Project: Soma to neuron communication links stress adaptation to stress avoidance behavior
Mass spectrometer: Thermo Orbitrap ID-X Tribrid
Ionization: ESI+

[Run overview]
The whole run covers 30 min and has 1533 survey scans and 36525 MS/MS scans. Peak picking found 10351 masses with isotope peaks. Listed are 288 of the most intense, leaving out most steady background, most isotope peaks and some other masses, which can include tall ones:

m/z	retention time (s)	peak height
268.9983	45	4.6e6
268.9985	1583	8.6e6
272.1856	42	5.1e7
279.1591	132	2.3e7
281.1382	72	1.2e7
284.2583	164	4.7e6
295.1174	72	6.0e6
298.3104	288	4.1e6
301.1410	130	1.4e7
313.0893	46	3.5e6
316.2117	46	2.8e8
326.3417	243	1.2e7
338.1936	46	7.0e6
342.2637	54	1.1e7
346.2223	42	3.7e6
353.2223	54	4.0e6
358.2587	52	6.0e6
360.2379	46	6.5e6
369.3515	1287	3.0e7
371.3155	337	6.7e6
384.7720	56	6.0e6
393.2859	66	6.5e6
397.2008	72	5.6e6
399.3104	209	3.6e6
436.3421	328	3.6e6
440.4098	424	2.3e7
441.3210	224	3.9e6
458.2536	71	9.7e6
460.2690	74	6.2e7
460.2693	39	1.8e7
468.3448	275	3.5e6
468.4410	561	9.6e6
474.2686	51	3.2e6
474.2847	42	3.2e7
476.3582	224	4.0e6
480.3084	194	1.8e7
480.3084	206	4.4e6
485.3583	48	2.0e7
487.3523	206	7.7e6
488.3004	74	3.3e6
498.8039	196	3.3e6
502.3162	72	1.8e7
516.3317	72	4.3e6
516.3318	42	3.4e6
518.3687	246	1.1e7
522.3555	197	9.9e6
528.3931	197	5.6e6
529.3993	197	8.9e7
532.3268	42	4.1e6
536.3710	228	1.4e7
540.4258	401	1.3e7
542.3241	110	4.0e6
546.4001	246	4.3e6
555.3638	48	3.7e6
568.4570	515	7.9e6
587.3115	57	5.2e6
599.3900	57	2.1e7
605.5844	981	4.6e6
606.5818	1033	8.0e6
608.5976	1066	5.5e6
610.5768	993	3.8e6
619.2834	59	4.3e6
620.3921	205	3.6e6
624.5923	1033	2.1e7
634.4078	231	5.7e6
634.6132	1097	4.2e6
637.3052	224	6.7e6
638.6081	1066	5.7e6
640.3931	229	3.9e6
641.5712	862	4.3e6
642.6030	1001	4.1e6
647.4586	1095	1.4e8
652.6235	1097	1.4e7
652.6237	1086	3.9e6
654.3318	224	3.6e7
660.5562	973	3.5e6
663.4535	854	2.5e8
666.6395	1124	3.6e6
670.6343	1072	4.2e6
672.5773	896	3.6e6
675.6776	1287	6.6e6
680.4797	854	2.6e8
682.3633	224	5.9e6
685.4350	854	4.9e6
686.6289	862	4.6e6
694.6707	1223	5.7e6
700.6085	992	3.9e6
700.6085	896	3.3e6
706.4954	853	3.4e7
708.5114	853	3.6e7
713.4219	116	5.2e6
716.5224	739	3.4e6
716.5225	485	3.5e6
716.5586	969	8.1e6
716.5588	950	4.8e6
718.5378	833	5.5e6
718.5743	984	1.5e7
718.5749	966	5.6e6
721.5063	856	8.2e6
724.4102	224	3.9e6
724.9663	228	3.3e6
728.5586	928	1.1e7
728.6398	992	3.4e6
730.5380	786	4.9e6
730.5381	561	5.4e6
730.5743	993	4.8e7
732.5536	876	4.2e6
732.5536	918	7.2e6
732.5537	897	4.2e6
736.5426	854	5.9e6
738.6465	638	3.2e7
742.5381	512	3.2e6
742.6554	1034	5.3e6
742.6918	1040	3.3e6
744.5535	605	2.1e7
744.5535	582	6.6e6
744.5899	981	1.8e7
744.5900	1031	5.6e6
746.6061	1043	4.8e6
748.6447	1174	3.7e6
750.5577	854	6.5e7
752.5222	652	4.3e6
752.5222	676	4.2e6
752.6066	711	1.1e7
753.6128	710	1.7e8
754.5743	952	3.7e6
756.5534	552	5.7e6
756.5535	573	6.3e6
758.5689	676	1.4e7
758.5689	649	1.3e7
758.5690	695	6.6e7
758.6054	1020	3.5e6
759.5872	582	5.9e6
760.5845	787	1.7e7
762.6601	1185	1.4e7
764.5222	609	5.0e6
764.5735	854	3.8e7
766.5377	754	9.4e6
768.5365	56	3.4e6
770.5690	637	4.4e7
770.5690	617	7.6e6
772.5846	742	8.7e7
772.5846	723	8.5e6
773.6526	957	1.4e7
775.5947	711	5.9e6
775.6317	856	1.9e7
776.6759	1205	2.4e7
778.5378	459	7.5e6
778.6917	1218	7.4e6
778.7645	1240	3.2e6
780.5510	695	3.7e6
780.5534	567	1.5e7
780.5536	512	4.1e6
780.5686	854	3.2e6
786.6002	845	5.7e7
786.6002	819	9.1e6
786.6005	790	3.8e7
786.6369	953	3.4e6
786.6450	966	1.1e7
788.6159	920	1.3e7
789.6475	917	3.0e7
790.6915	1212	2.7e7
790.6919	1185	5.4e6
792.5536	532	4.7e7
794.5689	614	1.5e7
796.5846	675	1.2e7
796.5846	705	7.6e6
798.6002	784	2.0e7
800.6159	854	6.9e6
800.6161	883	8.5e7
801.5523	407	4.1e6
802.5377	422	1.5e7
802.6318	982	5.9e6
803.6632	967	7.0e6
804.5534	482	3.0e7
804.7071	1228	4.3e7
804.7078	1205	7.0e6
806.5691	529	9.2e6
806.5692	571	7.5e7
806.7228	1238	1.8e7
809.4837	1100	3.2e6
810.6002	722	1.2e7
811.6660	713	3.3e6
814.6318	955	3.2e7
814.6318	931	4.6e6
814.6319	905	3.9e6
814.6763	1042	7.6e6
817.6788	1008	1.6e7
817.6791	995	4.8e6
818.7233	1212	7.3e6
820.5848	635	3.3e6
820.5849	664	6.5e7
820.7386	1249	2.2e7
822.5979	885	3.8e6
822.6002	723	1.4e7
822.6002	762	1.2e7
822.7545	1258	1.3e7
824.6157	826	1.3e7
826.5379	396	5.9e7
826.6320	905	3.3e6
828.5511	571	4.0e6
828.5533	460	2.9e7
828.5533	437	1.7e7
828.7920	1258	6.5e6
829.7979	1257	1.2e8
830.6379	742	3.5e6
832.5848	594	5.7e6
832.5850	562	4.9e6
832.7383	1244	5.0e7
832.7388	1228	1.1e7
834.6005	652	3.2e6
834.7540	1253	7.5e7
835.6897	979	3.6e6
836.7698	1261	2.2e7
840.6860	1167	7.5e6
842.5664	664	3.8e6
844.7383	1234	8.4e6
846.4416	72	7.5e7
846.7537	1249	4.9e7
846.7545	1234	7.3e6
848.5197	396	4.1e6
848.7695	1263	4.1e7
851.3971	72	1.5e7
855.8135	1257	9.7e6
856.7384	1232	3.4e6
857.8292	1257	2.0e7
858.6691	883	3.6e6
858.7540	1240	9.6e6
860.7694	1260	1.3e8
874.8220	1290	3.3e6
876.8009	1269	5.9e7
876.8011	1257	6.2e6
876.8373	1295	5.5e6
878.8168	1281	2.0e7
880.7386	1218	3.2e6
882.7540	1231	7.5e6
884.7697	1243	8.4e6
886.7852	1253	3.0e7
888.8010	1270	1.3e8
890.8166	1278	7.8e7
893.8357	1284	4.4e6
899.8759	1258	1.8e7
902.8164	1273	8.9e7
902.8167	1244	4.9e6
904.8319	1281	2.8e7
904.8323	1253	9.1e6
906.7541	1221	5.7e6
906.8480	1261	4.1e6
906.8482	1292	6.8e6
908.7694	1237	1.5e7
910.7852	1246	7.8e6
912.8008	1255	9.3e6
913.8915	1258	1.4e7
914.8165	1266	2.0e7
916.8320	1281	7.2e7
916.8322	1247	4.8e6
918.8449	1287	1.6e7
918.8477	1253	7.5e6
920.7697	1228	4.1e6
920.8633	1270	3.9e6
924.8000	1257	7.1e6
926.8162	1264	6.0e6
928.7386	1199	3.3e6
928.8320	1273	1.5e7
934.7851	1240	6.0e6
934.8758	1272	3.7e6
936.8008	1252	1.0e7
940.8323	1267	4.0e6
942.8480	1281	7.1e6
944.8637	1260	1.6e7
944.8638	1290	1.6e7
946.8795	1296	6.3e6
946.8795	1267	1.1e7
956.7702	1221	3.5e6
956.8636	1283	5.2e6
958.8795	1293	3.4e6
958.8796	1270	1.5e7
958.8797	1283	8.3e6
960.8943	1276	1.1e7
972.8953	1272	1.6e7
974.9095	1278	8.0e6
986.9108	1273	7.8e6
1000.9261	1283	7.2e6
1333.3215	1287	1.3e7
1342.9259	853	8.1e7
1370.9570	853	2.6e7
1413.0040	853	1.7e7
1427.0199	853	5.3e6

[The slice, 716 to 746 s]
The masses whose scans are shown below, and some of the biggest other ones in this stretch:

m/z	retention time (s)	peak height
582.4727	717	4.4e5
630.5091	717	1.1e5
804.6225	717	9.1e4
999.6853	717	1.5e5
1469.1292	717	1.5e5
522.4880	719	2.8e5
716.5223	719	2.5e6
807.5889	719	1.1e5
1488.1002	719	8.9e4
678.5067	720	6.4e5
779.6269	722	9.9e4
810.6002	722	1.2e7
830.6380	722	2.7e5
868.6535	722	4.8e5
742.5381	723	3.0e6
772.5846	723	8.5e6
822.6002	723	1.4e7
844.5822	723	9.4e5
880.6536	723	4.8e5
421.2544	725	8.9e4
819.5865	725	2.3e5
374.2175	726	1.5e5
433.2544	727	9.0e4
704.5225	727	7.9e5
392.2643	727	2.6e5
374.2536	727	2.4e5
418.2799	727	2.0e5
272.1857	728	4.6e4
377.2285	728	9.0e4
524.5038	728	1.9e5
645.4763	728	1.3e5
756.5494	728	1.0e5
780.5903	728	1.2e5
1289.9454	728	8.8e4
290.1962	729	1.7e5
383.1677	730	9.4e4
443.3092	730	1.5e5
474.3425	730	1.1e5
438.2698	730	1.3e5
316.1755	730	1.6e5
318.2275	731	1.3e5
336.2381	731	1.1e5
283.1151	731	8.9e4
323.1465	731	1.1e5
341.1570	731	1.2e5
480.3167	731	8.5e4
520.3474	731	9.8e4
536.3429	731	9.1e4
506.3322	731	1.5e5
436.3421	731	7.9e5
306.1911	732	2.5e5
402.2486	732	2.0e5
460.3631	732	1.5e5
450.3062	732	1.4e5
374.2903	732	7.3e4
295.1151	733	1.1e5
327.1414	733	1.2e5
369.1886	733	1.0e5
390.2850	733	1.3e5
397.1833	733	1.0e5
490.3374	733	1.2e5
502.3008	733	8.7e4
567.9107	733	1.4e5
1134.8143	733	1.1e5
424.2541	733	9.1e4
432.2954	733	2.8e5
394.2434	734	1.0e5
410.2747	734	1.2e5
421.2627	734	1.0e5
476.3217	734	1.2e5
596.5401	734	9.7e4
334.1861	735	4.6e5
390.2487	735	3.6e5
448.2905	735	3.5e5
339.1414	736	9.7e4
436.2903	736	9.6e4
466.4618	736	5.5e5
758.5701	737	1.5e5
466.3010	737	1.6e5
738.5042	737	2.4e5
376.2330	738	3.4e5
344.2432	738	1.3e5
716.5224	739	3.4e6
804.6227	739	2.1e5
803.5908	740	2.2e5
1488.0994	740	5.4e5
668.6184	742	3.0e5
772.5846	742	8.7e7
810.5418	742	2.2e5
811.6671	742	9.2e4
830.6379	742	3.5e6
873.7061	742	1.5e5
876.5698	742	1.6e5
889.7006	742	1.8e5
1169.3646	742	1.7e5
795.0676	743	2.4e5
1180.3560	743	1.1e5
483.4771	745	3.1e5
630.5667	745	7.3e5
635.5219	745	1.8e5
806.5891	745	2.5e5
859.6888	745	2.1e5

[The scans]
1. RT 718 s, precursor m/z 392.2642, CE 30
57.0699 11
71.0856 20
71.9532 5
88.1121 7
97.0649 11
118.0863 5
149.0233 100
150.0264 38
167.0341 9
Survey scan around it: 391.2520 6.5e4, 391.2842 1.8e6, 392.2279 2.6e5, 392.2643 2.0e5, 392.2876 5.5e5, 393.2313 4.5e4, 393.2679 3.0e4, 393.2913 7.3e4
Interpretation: Fragments with one fitting formula: 118.0863 C5H12NO2+, 97.0649 C6H9O+, 88.1121 C5H14N+, 71.0856 C5H11+, 57.0699 C4H9+. No formula scored well. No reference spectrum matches. The spectrum may be mixed.

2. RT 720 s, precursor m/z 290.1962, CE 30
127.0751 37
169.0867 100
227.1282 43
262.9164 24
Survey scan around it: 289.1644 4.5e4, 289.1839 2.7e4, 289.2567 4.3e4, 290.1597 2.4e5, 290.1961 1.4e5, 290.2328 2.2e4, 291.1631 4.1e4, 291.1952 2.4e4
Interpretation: Ion formula probably C14H28NO5+. The call may need more than this one scan. Much of the strong signal is not assigned to this ion. The spectrum may be mixed.

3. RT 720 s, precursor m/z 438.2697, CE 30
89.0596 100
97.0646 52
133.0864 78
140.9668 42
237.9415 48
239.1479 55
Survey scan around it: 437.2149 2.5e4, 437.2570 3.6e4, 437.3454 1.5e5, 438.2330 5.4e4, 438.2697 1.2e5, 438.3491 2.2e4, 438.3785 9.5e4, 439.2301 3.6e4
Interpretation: Ion formula probably C20H40NO9+. The call may need more than this one scan. Confidence 0.77. The spectrum may be mixed.
Peaks: 239.1479 C10H23O6+ loss of C10H17NO3; 133.0864 C6H13O3+; 97.0646 C6H9O+; 89.0596 C4H9O2+

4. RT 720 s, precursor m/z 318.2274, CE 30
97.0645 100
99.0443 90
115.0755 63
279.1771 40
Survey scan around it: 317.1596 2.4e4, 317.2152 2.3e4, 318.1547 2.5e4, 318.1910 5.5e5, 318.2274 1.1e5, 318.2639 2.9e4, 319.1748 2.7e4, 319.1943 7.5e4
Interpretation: Ion formula probably C16H32NO5+. Confidence 0.72. The spectrum may be mixed.
Peaks: 115.0755 C6H11O2+; 99.0443 C5H7O2+; 97.0645 C6H9O+

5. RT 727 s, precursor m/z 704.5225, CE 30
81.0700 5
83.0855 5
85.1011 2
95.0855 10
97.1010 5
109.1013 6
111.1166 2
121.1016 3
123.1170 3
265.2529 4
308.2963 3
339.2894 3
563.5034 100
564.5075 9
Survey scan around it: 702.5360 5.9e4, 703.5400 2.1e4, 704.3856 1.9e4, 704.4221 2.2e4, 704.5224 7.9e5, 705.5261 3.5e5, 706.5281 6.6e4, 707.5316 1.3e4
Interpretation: Level 3: PE 33:1 | C38H74NO8P | [M+H]+.
Peaks: 563.5034 C36H67O4+ loss of C2H8NO4P; 265.2529 C18H33O+; 109.1013 C8H13+; 97.1010 C7H13+; 95.0855 C7H11+; 83.0855 C6H11+; 81.0700 C6H9+

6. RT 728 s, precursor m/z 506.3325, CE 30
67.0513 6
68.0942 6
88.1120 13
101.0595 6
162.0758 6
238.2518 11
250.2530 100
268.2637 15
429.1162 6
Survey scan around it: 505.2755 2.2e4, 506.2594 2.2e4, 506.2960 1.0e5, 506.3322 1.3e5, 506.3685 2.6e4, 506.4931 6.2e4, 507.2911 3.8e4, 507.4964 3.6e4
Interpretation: Candidate ion formulas, none certain: C25H48NO9+ 0.88. Under C25H48NO9+: assigned ions: 268.2637 C17H34NO+, 250.2530 C17H32N+, 238.2518 C16H32N+, 162.0758 C6H12NO4+, 101.0595 C5H9O2+. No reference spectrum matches. The spectrum may be mixed.

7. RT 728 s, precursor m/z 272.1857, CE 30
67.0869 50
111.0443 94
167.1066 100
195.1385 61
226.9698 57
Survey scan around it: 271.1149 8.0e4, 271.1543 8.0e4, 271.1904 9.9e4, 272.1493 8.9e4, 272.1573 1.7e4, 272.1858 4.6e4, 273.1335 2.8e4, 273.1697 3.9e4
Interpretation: Ion formula probably C14H26NO4+. Confidence 0.64. The spectrum may be mixed.
Peaks: 195.1385 C12H19O2+ loss of C2H7NO2; 167.1066 C10H15O2+ loss of C4H11NO2; 111.0443 C6H7O2+ loss of C8H19NO2

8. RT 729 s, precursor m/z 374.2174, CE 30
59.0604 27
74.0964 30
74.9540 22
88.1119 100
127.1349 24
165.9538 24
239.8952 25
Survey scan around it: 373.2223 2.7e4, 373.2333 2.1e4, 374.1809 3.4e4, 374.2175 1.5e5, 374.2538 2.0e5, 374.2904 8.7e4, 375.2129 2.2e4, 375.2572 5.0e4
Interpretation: Fragments with one fitting formula: 88.1119 C5H14N+, 74.0964 C4H12N+, 59.0604 C2H7N2+. No formula scored well. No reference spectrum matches. The spectrum may be mixed.

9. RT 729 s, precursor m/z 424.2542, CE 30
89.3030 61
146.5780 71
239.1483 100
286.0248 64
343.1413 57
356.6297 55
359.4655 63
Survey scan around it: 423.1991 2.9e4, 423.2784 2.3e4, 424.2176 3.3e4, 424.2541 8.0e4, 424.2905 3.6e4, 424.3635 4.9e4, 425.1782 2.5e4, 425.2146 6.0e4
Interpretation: Ion formula probably C19H38NO9+. Another ion of the same compound would help confirm this. Much of the strong signal is not assigned to this ion. The spectrum may be mixed.

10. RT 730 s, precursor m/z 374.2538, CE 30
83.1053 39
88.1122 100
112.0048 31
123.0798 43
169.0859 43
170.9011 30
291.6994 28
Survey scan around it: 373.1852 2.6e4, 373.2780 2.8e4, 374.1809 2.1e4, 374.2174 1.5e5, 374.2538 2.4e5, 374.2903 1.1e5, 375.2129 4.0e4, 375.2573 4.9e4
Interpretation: Ion formula probably C19H36NO6+. A better scan would help confirm this. Confidence 0.88. The spectrum may be mixed.
Peaks: 169.0859 C9H13O3+; 123.0798 C8H11O+; 88.1122 C5H14N+

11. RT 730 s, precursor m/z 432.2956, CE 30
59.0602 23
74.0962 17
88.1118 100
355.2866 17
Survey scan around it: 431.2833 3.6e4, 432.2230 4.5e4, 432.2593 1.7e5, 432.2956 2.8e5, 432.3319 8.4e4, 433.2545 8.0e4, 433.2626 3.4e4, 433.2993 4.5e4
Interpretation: Ion formula probably C22H42NO7+. A better scan would help confirm this. Confidence 0.71. The spectrum may be mixed.
Peaks: 88.1118 C5H14N+; 74.0962 C4H12N+

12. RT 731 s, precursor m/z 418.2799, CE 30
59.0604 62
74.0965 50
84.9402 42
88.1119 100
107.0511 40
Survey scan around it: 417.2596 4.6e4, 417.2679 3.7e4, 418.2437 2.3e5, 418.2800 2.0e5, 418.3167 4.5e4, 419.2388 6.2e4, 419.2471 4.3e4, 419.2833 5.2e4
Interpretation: Ion formula probably C21H40NO7+. A better scan would help confirm this. Confidence 0.83. The spectrum may be mixed.
Peaks: 88.1119 C5H14N+; 74.0965 C4H12N+

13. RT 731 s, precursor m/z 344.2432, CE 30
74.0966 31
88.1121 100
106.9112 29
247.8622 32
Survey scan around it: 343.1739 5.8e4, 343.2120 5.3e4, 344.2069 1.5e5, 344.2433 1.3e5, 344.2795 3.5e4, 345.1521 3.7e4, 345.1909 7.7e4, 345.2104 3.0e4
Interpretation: The ion is C18H34NO5+. Confidence 0.90.
Peaks: 88.1121 C5H14N+; 74.0966 C4H12N+

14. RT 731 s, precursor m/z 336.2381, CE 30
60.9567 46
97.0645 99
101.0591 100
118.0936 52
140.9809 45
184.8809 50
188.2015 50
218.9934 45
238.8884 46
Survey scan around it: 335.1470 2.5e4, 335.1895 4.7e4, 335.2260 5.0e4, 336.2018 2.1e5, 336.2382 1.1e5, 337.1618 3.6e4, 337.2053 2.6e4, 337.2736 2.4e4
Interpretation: Ion formula probably C16H34NO6+. A better scan would help confirm this. The spectrum may be mixed.

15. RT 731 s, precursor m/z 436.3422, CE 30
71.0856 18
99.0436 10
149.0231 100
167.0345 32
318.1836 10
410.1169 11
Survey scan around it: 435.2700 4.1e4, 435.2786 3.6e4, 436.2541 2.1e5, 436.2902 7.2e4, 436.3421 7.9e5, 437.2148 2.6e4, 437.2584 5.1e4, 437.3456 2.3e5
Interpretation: Likely formula C26H42O4 ([M+NH4]+, ion C26H46NO4+). Confidence 0.92. Class: Benzene and substituted derivatives.
Peaks: 167.0345 C8H7O4+; 149.0231 C8H5O3+; 99.0436 C5H7O2+; 71.0856 C5H11+
Structure candidates for C26H42O4 [M+NH4]+, most likely first: Dinonyl phthalate, CCCCCCCCCOC(=O)c1ccccc1C(=O)OCCCCCCCCC, p=11%; Octyl decyl phthalate, CCCCCCCCCCOC(=O)c1ccccc1C(=O)OCCCCCCCC, p=5%; 1-O-heptyl 2-O-undecyl benzene-1,2-dicarboxylate, CCCCCCCCCCCOC(=O)c1ccccc1C(=O)OCCCCCCC, p=4%; bis(2-ethylheptyl) benzene-1,2-dicarboxylate, CCCCCC(CC)COC(=O)c1ccccc1C(=O)OCC(CC)CCCCC, p=3%; not listed, p=77%

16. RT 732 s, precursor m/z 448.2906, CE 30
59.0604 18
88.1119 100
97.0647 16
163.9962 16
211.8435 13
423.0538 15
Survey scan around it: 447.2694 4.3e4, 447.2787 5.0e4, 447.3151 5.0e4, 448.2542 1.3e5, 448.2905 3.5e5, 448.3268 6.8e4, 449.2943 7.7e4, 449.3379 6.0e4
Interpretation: Fragments with one fitting formula: 97.0647 C6H9O+, 88.1119 C5H14N+, 59.0604 C2H7N2+. No formula scored well. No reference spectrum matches.

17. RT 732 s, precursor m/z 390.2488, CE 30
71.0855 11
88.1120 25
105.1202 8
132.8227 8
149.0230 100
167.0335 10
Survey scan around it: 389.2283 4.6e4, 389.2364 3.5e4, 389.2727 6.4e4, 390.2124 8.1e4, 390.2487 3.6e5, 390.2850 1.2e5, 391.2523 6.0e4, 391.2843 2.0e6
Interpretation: Fragments with one fitting formula: 88.1120 C5H14N+, 71.0855 C5H11+. No formula scored well. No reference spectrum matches.

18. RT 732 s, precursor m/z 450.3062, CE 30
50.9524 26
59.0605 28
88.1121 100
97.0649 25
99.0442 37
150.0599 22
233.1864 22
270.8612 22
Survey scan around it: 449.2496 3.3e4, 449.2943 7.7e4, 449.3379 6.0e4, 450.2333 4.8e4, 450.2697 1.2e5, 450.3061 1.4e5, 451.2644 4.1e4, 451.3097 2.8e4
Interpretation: Ion formula probably C22H44NO8+. Another ion of the same compound would help confirm this. Confidence 0.67. The spectrum may be mixed.
Peaks: 99.0442 C5H7O2+; 97.0649 C6H9O+; 88.1121 C5H14N+

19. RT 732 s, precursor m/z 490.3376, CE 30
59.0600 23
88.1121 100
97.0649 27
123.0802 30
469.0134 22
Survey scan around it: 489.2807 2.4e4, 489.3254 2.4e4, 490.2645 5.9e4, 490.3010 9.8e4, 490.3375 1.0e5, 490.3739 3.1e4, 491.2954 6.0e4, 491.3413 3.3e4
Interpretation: Fragments with one fitting formula: 123.0802 C8H11O+, 97.0649 C6H9O+, 88.1121 C5H14N+, 59.0600 C2H7N2+. No formula scored well. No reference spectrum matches. The spectrum may be mixed.

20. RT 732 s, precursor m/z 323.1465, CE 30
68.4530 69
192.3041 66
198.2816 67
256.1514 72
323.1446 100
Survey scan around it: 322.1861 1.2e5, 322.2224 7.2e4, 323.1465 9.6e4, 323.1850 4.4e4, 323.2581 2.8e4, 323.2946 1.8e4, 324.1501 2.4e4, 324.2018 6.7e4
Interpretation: Ion formula probably C15H24NaO6+. Another ion of the same compound would help confirm this. Much of the strong signal is not assigned to this ion. The spectrum may be mixed.

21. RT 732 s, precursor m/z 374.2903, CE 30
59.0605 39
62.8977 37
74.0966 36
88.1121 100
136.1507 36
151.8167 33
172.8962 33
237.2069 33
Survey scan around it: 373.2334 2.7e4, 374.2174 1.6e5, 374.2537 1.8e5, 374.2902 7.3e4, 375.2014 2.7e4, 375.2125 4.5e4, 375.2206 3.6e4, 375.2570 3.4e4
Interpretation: Ion formula probably C20H40NO5+. Much of the strong signal is not assigned to this ion. The spectrum may be mixed.

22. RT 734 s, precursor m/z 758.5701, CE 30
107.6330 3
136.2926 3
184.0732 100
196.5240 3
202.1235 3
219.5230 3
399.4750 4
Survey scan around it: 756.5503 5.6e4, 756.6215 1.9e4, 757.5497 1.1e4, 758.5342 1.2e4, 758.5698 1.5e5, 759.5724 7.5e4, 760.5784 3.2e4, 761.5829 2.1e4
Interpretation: Likely formula C42H80NO8P ([M+H]+, ion C42H81NO8P+). Confidence 0.73. Class: Glycerophospholipids.
Peaks: 184.0732 C5H15NO4P+

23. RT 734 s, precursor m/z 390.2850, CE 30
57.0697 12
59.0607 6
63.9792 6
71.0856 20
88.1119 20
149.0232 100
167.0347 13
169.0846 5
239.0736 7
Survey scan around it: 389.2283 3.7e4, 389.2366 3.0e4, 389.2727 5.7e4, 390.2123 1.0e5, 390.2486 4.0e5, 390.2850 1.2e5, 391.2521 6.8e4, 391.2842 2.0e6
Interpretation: Ion formula probably C20H40NO6+. Another ion of the same compound would help confirm this. Confidence 0.81. The spectrum may be mixed.
Peaks: 149.0232 C8H5O3+; 88.1119 C5H14N+; 71.0856 C5H11+; 57.0697 C4H9+

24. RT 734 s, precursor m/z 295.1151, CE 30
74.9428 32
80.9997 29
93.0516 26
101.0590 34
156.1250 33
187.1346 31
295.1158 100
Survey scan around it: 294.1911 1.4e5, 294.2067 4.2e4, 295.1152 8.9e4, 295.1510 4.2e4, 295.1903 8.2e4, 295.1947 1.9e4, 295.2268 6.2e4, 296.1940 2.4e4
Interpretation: The ion is C13H20NaO6+. Another ion of the same compound would help confirm this. The spectrum may be mixed.

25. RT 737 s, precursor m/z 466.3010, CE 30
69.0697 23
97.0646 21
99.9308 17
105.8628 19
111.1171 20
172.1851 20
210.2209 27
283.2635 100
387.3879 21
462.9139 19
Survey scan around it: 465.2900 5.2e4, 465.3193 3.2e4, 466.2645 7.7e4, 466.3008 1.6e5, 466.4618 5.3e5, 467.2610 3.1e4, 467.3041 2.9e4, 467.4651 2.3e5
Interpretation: Candidate ion formulas, none certain: C22H44NO9+ 0.70. Under C22H44NO9+: fragment formulas: 283.2635 C18H35O2+, 210.2209 C14H28N+, 111.1171 C8H15+, 97.0646 C6H9O+, 69.0697 C5H9+. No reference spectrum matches. The spectrum may be mixed.

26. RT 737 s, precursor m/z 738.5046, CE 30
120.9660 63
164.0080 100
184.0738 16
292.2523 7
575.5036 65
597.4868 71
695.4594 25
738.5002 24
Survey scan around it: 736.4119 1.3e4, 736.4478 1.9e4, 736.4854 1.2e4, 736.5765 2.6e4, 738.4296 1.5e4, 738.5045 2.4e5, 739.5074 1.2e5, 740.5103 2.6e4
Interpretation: The ion is C39H74NNaO8P+. Confidence 0.95.
Peaks: 738.5002 precursor; 695.4594 C37H69NaO8P+ loss of C2H5N; 575.5036 C37H67O4+ loss of C2H7NNaO4P; 164.0080 C2H8NNaO4P+

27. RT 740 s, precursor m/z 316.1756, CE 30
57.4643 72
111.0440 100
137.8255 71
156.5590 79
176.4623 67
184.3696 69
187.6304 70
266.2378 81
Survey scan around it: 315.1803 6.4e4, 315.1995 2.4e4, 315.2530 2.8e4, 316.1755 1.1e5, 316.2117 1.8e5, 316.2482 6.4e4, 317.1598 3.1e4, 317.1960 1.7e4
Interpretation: Ion formula probably C15H26NO6+. Another ion of the same compound would help confirm this. Much of the strong signal is not assigned to this ion. The spectrum may be mixed.

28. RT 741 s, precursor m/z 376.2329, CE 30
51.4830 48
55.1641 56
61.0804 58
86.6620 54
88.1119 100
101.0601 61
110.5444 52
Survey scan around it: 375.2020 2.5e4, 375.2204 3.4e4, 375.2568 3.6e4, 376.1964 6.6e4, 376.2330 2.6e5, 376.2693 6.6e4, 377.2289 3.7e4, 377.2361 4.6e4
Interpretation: Ion formula probably C18H34NO7+. Much of the strong signal is not assigned to this ion.

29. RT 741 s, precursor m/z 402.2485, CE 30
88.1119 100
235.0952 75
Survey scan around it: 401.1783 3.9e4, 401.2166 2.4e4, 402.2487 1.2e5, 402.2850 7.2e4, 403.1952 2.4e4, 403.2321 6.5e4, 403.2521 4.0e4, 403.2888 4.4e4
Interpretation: Ion formula probably C20H36NO7+. Another ion of the same compound would help confirm this. Confidence 0.75.
Peaks: 88.1119 C5H14N+

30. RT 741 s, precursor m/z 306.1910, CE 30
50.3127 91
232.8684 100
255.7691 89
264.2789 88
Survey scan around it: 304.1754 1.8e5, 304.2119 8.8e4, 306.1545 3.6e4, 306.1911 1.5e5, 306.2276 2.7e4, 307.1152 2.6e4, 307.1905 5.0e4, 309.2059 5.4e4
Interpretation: Ion formula probably C14H28NO6+. Another ion of the same compound would help confirm this. Much of the strong signal is not assigned to this ion.

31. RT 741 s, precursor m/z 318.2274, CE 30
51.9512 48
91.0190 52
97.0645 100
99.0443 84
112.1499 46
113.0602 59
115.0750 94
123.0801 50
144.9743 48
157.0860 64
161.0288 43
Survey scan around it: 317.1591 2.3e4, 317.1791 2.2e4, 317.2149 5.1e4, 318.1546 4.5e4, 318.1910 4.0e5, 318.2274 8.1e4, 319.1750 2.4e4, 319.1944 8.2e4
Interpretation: Ion formula probably C16H32NO5+. Confidence 0.62. The spectrum may be mixed.
Peaks: 157.0860 C8H13O3+ loss of C8H19NO2; 123.0801 C8H11O+; 115.0750 C6H11O2+; 113.0602 C6H9O2+; 99.0443 C5H7O2+; 97.0645 C6H9O+

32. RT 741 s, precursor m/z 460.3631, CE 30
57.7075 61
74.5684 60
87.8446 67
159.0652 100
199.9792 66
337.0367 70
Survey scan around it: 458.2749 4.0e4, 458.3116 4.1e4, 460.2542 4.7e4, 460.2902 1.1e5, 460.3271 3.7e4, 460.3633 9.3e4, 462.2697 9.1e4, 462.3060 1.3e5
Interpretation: The ion is C25H50NO6+. A better scan would help confirm this. Much of the strong signal is not assigned to this ion. The spectrum may be mixed.

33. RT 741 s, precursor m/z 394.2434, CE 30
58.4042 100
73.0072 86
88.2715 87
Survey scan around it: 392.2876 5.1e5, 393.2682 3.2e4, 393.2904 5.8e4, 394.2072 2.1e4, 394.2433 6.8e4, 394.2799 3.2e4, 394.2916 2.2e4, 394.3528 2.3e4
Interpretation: Ion formula probably C18H36NO8+. Another ion of the same compound would help confirm this. Much of the strong signal is not assigned to this ion. The spectrum may be mixed.

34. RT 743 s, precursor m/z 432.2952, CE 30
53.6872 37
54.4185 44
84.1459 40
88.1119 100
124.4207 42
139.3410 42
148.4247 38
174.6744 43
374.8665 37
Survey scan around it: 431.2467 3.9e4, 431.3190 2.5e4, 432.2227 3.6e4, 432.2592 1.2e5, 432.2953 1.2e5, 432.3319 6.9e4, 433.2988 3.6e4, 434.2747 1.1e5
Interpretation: Ion formula probably C22H42NO7+. A better scan would help confirm this. Much of the strong signal is not assigned to this ion. The spectrum may be mixed.

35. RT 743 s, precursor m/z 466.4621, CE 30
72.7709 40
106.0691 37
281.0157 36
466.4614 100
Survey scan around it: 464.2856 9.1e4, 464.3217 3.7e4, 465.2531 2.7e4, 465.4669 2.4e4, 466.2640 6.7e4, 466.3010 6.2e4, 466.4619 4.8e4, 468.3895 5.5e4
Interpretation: Ion formula probably C30H60NO2+. A better scan would help confirm this. Much of the strong signal is not assigned to this ion. The spectrum may be mixed.

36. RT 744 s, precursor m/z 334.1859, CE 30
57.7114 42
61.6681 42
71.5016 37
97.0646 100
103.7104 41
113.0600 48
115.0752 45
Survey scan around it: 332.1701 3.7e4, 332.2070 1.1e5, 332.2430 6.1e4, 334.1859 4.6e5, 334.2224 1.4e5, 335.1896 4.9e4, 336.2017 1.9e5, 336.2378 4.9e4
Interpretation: The ion is C15H28NO7+. Confidence 0.91.
Peaks: 115.0752 C6H11O2+; 113.0600 C6H9O2+; 97.0646 C6H9O+

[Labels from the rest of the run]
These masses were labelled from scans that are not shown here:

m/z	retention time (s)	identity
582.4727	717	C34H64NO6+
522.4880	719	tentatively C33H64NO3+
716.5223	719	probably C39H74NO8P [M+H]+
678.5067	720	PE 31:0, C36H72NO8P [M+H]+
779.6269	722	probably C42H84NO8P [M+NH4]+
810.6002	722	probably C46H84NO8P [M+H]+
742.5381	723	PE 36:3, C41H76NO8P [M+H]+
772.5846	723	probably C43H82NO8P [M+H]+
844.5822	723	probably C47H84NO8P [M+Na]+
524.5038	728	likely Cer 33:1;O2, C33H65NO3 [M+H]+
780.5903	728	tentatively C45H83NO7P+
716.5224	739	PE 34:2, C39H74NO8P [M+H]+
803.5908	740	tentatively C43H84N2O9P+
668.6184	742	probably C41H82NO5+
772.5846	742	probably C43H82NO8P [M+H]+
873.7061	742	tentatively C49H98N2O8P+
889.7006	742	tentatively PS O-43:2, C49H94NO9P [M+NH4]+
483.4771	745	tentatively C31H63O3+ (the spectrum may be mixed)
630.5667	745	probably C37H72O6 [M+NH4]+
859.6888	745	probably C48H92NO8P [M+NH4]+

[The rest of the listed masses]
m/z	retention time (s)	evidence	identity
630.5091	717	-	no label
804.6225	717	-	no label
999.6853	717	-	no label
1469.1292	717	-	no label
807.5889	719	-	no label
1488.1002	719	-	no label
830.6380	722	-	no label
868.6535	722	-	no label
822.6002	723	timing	probably [M+H]+ of the molecule that gives 844.5822 (C47H84NO8P)
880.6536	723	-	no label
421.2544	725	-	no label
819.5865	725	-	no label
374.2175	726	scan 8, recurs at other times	no label (perhaps background, or a peak's tail)
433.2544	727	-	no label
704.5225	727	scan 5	PE 33:1, C38H74NO8P [M+H]+
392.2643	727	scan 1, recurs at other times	no label (perhaps background, or a peak's tail)
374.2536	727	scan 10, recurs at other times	tentatively C19H36NO6+ (the spectrum may be mixed) (perhaps background, or a peak's tail)
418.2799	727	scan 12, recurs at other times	tentatively C21H40NO7+ (the spectrum may be mixed) (perhaps background, or a peak's tail)
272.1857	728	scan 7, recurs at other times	tentatively C14H26NO4+ (the spectrum may be mixed) (perhaps background, or a peak's tail)
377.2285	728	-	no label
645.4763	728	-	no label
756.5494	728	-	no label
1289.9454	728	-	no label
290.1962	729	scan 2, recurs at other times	tentatively C14H28NO5+ (the spectrum may be mixed) (perhaps background, or a peak's tail)
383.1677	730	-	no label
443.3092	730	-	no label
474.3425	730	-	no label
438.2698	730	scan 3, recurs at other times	tentatively C20H40NO9+ (the spectrum may be mixed) (perhaps background, or a peak's tail)
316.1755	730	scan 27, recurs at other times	tentatively C15H26NO6+ (the spectrum may be mixed) (perhaps background, or a peak's tail)
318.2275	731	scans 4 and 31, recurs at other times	tentatively C16H32NO5+ (the spectrum may be mixed) (perhaps background, or a peak's tail)
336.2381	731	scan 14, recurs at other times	tentatively C16H34NO6+ (the spectrum may be mixed) (perhaps background, or a peak's tail)
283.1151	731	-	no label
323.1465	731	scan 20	tentatively C15H24NaO6+ (the spectrum may be mixed)
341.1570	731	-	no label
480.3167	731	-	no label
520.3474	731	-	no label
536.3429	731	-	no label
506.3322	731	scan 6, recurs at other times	no label (perhaps background, or a peak's tail)
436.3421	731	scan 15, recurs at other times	probably C26H42O4 [M+NH4]+ (perhaps background, or a peak's tail)
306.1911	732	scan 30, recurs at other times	tentatively C14H28NO6+ (the spectrum may be mixed) (perhaps background, or a peak's tail)
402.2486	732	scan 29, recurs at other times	tentatively C20H36NO7+ (perhaps background, or a peak's tail)
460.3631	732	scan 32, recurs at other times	probably C25H50NO6+ (the spectrum may be mixed) (perhaps background, or a peak's tail)
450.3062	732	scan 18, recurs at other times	tentatively C22H44NO8+ (the spectrum may be mixed) (perhaps background, or a peak's tail)
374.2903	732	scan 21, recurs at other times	tentatively C20H40NO5+ (the spectrum may be mixed) (perhaps background, or a peak's tail)
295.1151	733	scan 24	probably C13H20NaO6+ (the spectrum may be mixed)
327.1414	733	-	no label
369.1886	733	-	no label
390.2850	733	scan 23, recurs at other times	tentatively C20H40NO6+ (the spectrum may be mixed) (perhaps background, or a peak's tail)
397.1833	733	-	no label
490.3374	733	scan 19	no label
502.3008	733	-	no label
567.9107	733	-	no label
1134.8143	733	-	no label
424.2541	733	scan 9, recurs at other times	tentatively C19H38NO9+ (the spectrum may be mixed) (perhaps background, or a peak's tail)
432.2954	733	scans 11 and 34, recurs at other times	tentatively C22H42NO7+ (the spectrum may be mixed) (perhaps background, or a peak's tail)
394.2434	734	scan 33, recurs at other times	tentatively C18H36NO8+ (the spectrum may be mixed) (perhaps background, or a peak's tail)
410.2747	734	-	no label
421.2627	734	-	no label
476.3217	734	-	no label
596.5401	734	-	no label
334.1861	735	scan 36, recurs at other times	C15H28NO7+ (perhaps background, or a peak's tail)
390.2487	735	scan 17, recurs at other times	no label (perhaps background, or a peak's tail)
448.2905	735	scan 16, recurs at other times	no label (perhaps background, or a peak's tail)
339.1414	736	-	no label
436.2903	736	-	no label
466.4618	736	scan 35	tentatively C30H60NO2+ (the spectrum may be mixed)
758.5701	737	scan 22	probably C42H80NO8P [M+H]+
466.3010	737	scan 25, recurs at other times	no label (perhaps background, or a peak's tail)
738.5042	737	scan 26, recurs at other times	C39H74NNaO8P+ (perhaps background, or a peak's tail)
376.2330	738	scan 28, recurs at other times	tentatively C18H34NO7+ (the spectrum may be mixed) (perhaps background, or a peak's tail)
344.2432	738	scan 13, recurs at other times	C18H34NO5+ (perhaps background, or a peak's tail)
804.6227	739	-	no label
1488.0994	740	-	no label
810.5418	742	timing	probably [M+K]+ of the molecule that gives 772.5846 (C43H82NO8P)
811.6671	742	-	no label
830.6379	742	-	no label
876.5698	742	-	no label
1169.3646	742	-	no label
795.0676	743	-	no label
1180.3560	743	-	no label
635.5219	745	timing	probably [M+Na]+ of the molecule that gives 630.5667 (C37H72O6)
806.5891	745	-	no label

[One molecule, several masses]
- At 723 s, 2 masses probably come from one molecule, C47H84NO8P: 844.5822 [M+Na]+ and 822.6002 [M+H]+.
- At 742 s, 2 masses probably come from one molecule, C43H82NO8P: 772.5846 [M+H]+ and 810.5418 [M+K]+.
- At 745 s, 2 masses probably come from one molecule, C37H72O6: 630.5667 [M+NH4]+ and 635.5219 [M+Na]+.